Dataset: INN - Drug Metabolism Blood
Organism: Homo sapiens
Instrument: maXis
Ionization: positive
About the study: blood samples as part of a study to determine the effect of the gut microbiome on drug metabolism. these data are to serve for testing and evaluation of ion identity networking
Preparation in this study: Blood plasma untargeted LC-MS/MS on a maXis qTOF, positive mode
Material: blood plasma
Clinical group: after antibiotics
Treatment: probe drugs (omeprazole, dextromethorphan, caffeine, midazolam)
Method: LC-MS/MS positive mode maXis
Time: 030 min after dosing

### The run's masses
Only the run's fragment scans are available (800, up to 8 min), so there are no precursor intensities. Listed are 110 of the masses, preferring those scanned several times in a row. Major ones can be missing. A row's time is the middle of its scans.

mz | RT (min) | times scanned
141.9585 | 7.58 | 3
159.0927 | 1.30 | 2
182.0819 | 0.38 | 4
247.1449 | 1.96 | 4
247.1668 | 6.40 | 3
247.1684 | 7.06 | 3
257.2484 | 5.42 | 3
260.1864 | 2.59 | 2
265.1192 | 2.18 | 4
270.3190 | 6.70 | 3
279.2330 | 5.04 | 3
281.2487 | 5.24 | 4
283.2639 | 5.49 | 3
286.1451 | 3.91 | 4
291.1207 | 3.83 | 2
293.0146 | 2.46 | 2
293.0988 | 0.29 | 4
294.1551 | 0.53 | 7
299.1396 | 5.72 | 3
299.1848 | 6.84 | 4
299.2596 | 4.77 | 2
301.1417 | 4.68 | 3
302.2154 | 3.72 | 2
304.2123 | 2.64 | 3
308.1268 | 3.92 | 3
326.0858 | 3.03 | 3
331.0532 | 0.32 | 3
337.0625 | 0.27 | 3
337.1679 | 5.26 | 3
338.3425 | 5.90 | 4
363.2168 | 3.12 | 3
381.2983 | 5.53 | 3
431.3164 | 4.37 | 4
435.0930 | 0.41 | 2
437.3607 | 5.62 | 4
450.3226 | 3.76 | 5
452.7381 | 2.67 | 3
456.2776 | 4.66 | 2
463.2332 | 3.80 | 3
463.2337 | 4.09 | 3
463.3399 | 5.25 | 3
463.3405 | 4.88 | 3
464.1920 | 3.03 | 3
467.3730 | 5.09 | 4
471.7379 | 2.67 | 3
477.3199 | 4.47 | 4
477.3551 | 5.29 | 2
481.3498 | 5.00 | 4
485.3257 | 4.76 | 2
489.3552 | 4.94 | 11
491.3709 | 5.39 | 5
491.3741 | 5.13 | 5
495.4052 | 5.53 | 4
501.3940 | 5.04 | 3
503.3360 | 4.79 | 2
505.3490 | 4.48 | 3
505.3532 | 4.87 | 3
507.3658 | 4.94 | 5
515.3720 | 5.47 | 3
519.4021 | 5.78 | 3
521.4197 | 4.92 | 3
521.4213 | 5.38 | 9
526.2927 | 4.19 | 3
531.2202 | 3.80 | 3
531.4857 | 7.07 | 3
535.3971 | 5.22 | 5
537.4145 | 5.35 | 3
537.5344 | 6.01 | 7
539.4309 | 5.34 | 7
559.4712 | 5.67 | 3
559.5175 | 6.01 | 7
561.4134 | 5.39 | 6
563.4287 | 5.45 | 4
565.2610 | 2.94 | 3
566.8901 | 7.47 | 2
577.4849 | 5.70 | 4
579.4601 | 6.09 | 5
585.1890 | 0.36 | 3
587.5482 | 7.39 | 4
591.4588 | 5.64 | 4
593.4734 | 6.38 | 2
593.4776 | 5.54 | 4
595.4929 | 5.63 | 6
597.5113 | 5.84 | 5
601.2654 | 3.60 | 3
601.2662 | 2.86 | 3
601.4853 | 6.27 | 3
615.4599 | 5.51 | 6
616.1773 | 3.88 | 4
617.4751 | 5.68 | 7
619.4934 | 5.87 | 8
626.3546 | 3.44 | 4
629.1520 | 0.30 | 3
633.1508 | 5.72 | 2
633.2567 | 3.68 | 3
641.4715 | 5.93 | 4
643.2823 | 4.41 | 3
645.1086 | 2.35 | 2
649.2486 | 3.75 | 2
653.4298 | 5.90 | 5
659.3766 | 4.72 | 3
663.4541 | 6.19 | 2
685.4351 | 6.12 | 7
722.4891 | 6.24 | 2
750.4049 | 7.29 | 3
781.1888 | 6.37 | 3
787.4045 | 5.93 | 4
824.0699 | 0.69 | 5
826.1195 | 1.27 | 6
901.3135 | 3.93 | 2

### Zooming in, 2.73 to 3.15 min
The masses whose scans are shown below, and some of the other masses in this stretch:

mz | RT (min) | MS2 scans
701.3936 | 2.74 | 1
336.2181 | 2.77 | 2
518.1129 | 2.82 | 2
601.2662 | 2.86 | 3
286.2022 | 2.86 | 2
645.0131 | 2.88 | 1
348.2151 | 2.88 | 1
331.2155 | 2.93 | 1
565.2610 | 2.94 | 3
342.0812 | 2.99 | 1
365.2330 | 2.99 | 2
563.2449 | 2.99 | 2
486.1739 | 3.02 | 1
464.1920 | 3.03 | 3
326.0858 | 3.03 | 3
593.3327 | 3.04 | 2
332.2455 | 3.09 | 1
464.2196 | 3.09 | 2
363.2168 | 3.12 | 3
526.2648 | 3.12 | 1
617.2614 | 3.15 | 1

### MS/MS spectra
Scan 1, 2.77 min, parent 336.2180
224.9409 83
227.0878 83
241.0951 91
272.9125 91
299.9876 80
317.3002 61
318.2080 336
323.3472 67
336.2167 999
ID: Ranked ion formulas (unconfirmed): C19H30NO4+, score 0.38. Precursor loses H2O to 318.2080.

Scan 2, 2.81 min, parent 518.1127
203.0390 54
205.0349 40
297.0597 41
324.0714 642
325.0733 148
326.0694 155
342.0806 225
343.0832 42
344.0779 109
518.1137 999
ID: [M+H]+ of C24H21ClFN3O7; a weak lead is 1-hydroxymidazolam beta-glucuronide, O=C(O)C1OC(OCc2ncc3n2-c2ccc(Cl)cc2C(c2ccccc2F)=NC3)C(O)C(O)C1O or something close to it.
Peak formulas, by exact mass:
  518.1137 C24H22ClFN3O7+ (precursor)
  342.0806 C18H14ClFN3O+ loss of C6H8O6
  297.0597 C17H11ClFN2+
  205.0349 C7H9O7+

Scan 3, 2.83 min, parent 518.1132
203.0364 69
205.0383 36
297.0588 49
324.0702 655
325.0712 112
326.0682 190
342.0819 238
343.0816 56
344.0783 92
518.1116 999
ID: [M+H]+ of C24H21ClFN3O7; a weak lead is 1-hydroxymidazolam beta-glucuronide, O=C(O)C1OC(OCc2ncc3n2-c2ccc(Cl)cc2C(c2ccccc2F)=NC3)C(O)C(O)C1O or something close to it.
Peak formulas, by exact mass:
  518.1116 C24H22ClFN3O7+ (precursor)
  342.0819 C18H14ClFN3O+ loss of C6H8O6

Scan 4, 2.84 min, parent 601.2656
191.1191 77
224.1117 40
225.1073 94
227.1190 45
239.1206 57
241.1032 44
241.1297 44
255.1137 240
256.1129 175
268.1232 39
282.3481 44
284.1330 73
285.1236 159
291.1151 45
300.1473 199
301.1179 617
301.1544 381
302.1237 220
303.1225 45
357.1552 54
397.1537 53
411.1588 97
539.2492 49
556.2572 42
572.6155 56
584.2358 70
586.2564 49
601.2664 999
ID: Ion formula probably C33H37N4O7+.
Peak formulas, by exact mass:
  601.2664 C33H37N4O7+ (precursor)
  584.2358 C33H34N3O7+ loss of NH3
  357.1552 C18H21N4O4+
  301.1544 C17H21N2O3+
  285.1236 C16H17N2O3+
  255.1137 C15H15N2O2+
  239.1206 C15H15N2O+
  227.1190 C14H15N2O+
  225.1073 C7H17N2O6+
  224.1117 C8H18NO6+
  191.1191 C11H15N2O+

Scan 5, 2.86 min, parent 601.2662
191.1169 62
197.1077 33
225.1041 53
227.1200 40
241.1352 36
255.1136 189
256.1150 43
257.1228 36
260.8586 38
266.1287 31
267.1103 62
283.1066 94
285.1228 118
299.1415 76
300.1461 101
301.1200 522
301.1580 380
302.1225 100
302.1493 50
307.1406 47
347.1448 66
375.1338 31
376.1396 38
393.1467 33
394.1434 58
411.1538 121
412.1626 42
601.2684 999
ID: C33H37N4O7+; most likely C33H36N4O7 as [M+H]+. No structure assigned.
Peak formulas, by exact mass:
  601.2684 C33H37N4O7+ (precursor)
  411.1538 C22H23N2O6+ loss of C11H14N2O
  376.1396 C19H22NO7+
  347.1448 C26H19O+
  302.1493 C16H20N3O3+
  266.1287 C16H16N3O+
  257.1228 C10H17N4O4+
  255.1136 C15H15N2O2+
  241.1352 C15H17N2O+
  227.1200 C14H15N2O+
  225.1041 C14H13N2O+
  197.1077 C13H13N2+
  191.1169 C11H15N2O+

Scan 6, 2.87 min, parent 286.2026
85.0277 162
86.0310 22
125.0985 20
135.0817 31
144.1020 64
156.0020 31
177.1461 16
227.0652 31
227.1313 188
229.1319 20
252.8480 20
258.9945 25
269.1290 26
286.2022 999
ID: Composition C15H28NO4+; not identified further.

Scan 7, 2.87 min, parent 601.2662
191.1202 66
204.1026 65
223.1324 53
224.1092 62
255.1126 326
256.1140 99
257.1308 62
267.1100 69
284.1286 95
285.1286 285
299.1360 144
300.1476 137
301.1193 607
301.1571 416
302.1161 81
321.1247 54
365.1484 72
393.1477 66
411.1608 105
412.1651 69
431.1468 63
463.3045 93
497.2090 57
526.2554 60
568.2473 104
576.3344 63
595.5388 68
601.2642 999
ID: C33H37N4O7+; most likely C33H36N4O7 as [M+H]+. No structure assigned.
Peak formulas, by exact mass:
  601.2642 C33H37N4O7+ (precursor)
  431.1468 C26H23O6+ loss of C7H14N4O
  411.1608 C27H23O4+ loss of C6H14N4O3
  285.1286 C21H17O+
  284.1286 C17H18NO3+
  255.1126 C15H15N2O2+
  224.1092 C15H14NO+
  223.1324 C13H19O3+
  204.1026 C12H14NO2+

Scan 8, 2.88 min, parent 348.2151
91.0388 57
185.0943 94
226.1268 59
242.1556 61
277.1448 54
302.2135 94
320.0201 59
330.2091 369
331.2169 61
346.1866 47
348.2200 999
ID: Ranked ion formulas (unconfirmed): C20H30NO4+, score 0.56. If right, neutral C20H29NO4, [M+H]+. Assuming C20H30NO4+: peaks explained: 330.2091 C20H28NO3+, 302.2135 C19H28NO2+, 277.1448 C16H21O4+, 242.1556 C16H20NO+, 185.0943 C13H13O+, 91.0388 C3H7O3+.

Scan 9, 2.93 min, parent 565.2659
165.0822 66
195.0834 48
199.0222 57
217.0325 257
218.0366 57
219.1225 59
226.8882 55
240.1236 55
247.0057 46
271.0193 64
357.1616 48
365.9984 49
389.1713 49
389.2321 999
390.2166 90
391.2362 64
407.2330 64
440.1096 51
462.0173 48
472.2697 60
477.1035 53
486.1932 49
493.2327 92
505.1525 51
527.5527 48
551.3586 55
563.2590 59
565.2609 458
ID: Ion formula probably C27H42NaO11+. This ion alone may not settle the call.
Peak formulas, by exact mass:
  219.1225 C10H19O5+

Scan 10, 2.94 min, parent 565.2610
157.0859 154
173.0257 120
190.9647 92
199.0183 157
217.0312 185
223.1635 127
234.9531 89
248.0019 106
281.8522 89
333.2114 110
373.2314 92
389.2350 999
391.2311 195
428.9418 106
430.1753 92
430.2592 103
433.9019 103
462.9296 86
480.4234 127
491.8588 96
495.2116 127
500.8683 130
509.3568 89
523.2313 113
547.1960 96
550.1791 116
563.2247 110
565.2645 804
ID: C27H42NaO11+; most likely C27H42O11 as [M+Na]+. No structure assigned. This ion alone may not settle the call.
Peak formulas, by exact mass:
  565.2645 C27H42NaO11+ (precursor)
  389.2350 C23H33O5+ loss of C4H9NaO6
  373.2314 C21H34NaO4+ loss of C6H8O7
  217.0312 C6H10NaO7+
  157.0859 C8H13O3+

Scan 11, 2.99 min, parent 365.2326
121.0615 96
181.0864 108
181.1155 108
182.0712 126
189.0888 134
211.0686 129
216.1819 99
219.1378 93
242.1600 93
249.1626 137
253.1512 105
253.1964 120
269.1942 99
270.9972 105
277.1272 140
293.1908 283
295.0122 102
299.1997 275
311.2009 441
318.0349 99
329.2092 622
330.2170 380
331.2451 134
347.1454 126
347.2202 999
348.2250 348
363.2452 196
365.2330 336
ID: Composition C21H33O5+; not identified further.
Structure candidates for C21H32O5 [M+H]+, most likely first:
  24% Tetrahydrocortisone, CC12CCC(O)CC1CCC1C2C(=O)CC2(C)C1CCC2(O)C(=O)CO
  4% 5beta-dihydrocortisol, CC12CCC(=O)CC1CCC1C2C(O)CC2(C)C1CCC2(O)C(=O)CO
  72% something else
Peak formulas, by exact mass:
  365.2330 C21H33O5+ (precursor)
  347.2202 C21H31O4+ loss of H2O
  329.2092 C21H29O3+ loss of 2 H2O
  311.2009 C21H27O2+ loss of 3 H2O
  299.1997 C20H27O2+
  293.1908 C21H25O+
  253.1964 C19H25+
  249.1626 C19H21+
  219.1378 C14H19O2+ loss of C7H14O3
  181.0864 C10H13O3+ loss of C11H20O2

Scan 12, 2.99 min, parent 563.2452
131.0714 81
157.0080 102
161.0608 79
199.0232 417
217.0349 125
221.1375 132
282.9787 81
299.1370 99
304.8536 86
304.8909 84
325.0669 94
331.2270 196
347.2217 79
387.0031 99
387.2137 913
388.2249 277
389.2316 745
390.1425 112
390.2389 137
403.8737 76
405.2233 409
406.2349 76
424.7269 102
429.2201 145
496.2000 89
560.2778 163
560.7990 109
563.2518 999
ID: Ion formula probably C27H40NaO11+.
Peak formulas, by exact mass:
  563.2518 C27H40NaO11+ (precursor)
  429.2201 C23H34NaO6+ loss of C4H6O5
  387.2137 C21H32NaO5+ loss of C6H8O6
  299.1370 C11H23O9+
  221.1375 C10H21O5+
  217.0349 C8H9O7+
  161.0608 C10H9O2+
  131.0714 C6H11O3+

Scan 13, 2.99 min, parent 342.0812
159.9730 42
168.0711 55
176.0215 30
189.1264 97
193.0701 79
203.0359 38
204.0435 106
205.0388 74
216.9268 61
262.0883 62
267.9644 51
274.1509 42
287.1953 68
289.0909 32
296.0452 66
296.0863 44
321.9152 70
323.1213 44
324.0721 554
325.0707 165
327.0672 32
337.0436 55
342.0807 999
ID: Tentatively alpha-Hydroxymidazolam, OCc1ncc2n1-c1ccc(Cl)cc1C(c1ccccc1F)=NC2 (C18H13ClFN3O, [M+H]+). Likely class: Benzodiazepines.
Structure candidates for C18H13ClFN3O [M+H]+, most likely first:
  61% alpha-Hydroxymidazolam, OCc1ncc2n1-c1ccc(Cl)cc1C(c1ccccc1F)=NC2
  18% 4-hydroxymidazolam, Cc1ncc2n1-c1ccc(Cl)cc1C(c1ccccc1F)=NC2O
  21% something else
Peak formulas, by exact mass:
  342.0807 C18H14ClFN3O+ (precursor)
  324.0721 C18H12ClFN3+ loss of H2O

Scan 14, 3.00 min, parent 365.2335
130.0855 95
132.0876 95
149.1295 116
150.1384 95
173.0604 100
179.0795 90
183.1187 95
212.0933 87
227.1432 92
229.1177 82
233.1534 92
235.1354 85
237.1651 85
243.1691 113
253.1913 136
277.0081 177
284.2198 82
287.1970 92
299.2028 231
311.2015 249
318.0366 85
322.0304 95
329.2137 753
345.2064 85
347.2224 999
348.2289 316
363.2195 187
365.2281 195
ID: Tentatively Tetrahydrocortisone, CC12CCC(O)CC1CCC1C2C(=O)CC2(C)C1CCC2(O)C(=O)CO (C21H32O5, [M+H]+).
Structure candidates for C21H32O5 [M+H]+, most likely first:
  56% Tetrahydrocortisone, CC12CCC(O)CC1CCC1C2C(=O)CC2(C)C1CCC2(O)C(=O)CO
  8% 18-Hydroxy-11-dehydrotetrahydrocorticosterone, CC12CCC(O)CC1CCC1C2C(=O)CC2(CO)C(C(=O)CO)CCC12
  36% something else
Peak formulas, by exact mass:
  365.2281 C21H33O5+ (precursor)
  347.2224 C21H31O4+ loss of H2O
  329.2137 C21H29O3+ loss of 2 H2O
  311.2015 C21H27O2+ loss of 3 H2O
  299.2028 C20H27O2+
  237.1651 C18H21+
  235.1354 C14H19O3+ loss of C7H14O2
  233.1534 C15H21O2+ loss of C6H12O3
  183.1187 C14H15+
  173.0604 C11H9O2+

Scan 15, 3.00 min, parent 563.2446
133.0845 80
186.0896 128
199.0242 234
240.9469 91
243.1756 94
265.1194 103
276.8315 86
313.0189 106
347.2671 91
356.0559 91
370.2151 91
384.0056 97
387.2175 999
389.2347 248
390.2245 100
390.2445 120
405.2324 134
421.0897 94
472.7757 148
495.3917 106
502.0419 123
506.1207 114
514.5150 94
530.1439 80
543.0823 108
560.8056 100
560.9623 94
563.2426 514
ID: Ion formula probably C27H40NaO11+. This scan alone may not settle the call.
Peak formulas, by exact mass:
  563.2426 C27H40NaO11+ (precursor)
  389.2347 C23H33O5+ loss of C4H7NaO6
  243.1756 C17H23O+
  199.0242 C8H7O6+
  133.0845 C6H13O3+

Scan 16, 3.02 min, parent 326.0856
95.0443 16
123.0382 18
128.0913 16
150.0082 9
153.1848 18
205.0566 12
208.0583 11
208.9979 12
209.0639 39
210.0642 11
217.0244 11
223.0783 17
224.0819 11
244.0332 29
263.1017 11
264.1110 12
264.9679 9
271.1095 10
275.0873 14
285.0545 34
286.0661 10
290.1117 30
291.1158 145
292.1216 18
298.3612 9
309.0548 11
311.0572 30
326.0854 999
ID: Tentatively Midazolam, Cc1ncc2n1-c1ccc(Cl)cc1C(c1ccccc1F)=NC2 (C18H13ClFN3, [M+H]+). Likely class: Benzodiazepines.
Structure candidates for C18H13ClFN3 [M+H]+, most likely first:
  56% Midazolam, Cc1ncc2n1-c1ccc(Cl)cc1C(c1ccccc1F)=NC2
  44% something else
Peak formulas, by exact mass:
  326.0854 C18H14ClFN3+ (precursor)
  290.1117 C18H13FN3+ loss of HCl
  244.0332 C14H8ClFN+ loss of C4H6N2

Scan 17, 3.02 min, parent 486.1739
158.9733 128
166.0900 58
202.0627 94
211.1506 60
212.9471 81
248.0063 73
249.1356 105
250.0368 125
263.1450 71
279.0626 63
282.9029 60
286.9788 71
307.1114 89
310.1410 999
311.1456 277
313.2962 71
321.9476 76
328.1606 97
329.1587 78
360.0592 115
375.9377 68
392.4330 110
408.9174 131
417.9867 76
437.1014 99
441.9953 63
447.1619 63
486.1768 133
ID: C23H29NNaO9+; most likely C23H29NO9 as [M+Na]+. No structure assigned. Likely class: Organooxygen compounds. This ion alone may not settle the call.
Peak formulas, by exact mass:
  486.1768 C23H29NNaO9+ (precursor)
  310.1410 C17H21NNaO3+ loss of C6H8O6
  279.0626 C15H12NaO4+
  263.1450 C19H19O+
  250.0368 C11H8NO6+
  248.0063 C7H6NO9+
  211.1506 C16H19+
  202.0627 C13H9NNa+

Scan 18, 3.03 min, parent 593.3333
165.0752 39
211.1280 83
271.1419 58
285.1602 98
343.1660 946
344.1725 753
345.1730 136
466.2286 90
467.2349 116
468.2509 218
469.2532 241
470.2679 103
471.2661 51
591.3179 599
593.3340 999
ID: C33H45N4O6+; most likely C33H44N4O6 as [M+H]+. No structure assigned.
Structure candidates for C33H44N4O6 [M+H]+, most likely first:
  12% CCC1=C(C)C(=O)NC1CC1=NC(=Cc2[nH]c(CC3NC(=O)C(CC)C3C)c(C)c2CCC(=O)O)C(CCC(=O)O)=C1C (in silico)
  4% CCC=C(C)C(Cc1[nH]c(C=C2N=C(CC3NC(=O)C(C)=C3CC)C(C)=C2CCC(=O)O)c(CCC(=O)O)c1C)NC=O
  84% something else
Peak formulas, by exact mass:
  593.3340 C33H45N4O6+ (precursor)
  471.2661 C30H35N2O3+ loss of C3H10N2O3
  467.2349 C30H31N2O3+
  466.2286 C26H32N3O5+ loss of C7H13NO
  285.1602 C17H21N2O2+
  211.1280 C7H19N2O5+

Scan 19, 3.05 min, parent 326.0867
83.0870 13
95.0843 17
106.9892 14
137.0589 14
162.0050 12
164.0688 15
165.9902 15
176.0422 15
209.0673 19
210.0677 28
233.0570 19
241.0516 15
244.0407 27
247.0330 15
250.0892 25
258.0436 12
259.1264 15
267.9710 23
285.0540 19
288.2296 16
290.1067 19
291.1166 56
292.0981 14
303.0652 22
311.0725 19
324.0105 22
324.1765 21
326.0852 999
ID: Tentatively Midazolam, Cc1ncc2n1-c1ccc(Cl)cc1C(c1ccccc1F)=NC2 (C18H13ClFN3, [M+H]+).

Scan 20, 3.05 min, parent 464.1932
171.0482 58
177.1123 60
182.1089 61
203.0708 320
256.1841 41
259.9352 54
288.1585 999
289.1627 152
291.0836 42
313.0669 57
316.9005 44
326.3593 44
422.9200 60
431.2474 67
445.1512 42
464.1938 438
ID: Comes out with scan 17, and the two masses fit one molecule, C23H29NO9, as [M+Na]+ there and [M+H]+ here. The ion is then C23H30NO9+.
Structure candidates for C23H29NO9 [M+H]+, most likely first:
  20% COc1cc(C=CC=CC(=O)N2CCCCC2)ccc1OC1OC(C(=O)O)C(O)C(O)C1O (in silico)
  80% something else
Peak formulas, by exact mass:
  464.1938 C23H30NO9+ (precursor)
  291.0836 C15H15O6+ loss of C8H15NO3
  288.1585 C17H22NO3+ loss of C6H8O6
  203.0708 C12H11O3+
  177.1123 C8H17O4+
  171.0482 C4H11O7+

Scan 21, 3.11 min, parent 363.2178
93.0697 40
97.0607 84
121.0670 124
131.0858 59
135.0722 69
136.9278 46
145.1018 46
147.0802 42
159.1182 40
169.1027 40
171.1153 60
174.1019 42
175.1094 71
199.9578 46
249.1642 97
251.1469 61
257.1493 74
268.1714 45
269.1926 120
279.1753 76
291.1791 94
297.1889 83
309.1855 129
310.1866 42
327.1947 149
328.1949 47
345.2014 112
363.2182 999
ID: C21H31O5+; most likely C21H30O5 as [M+H]+. No structure assigned.

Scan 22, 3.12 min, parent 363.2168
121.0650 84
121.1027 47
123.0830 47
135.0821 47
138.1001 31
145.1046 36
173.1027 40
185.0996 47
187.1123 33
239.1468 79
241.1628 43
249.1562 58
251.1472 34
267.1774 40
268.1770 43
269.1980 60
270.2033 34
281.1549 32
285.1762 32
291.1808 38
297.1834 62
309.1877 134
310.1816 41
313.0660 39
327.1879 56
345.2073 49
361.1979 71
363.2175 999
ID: [M+H]+ of C21H30O5; a weak lead is Hydrocortisone, CC12CCC(=O)C=C1CCC1C2C(O)CC2(C)C1CCC2(O)C(=O)CO or something close to it.

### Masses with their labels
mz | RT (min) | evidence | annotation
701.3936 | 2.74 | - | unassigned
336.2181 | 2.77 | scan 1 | unassigned
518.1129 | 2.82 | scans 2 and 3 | tentatively 1-hydroxymidazolam beta-glucuronide or an isomer, C24H21ClFN3O7 [M+H]+
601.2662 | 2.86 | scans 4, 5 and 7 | probably C33H36N4O7 [M+H]+
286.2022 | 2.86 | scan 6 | probably C15H28NO4+
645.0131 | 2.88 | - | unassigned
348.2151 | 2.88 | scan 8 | unassigned
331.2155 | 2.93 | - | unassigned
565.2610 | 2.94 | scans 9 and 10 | probably C27H42O11 [M+Na]+
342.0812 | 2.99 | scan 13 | tentatively alpha-Hydroxymidazolam, C18H13ClFN3O [M+H]+
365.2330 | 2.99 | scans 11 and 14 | tentatively Tetrahydrocortisone, C21H32O5 [M+H]+
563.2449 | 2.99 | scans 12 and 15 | tentatively C27H40NaO11+
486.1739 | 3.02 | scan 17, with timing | probably [M+Na]+ of the molecule that gives 464.1920 (C23H29NO9)
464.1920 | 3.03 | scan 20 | probably C23H29NO9 [M+H]+
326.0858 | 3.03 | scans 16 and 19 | tentatively Midazolam, C18H13ClFN3 [M+H]+
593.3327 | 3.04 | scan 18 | probably C33H44N4O6 [M+H]+
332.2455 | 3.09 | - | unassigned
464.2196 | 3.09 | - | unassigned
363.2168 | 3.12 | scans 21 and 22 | tentatively Hydrocortisone or an isomer, C21H30O5 [M+H]+
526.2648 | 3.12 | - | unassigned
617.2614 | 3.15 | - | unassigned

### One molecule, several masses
- At 3.03 min, 2 masses probably come from one molecule, C23H29NO9: 464.1920 [M+H]+ and 486.1739 [M+Na]+.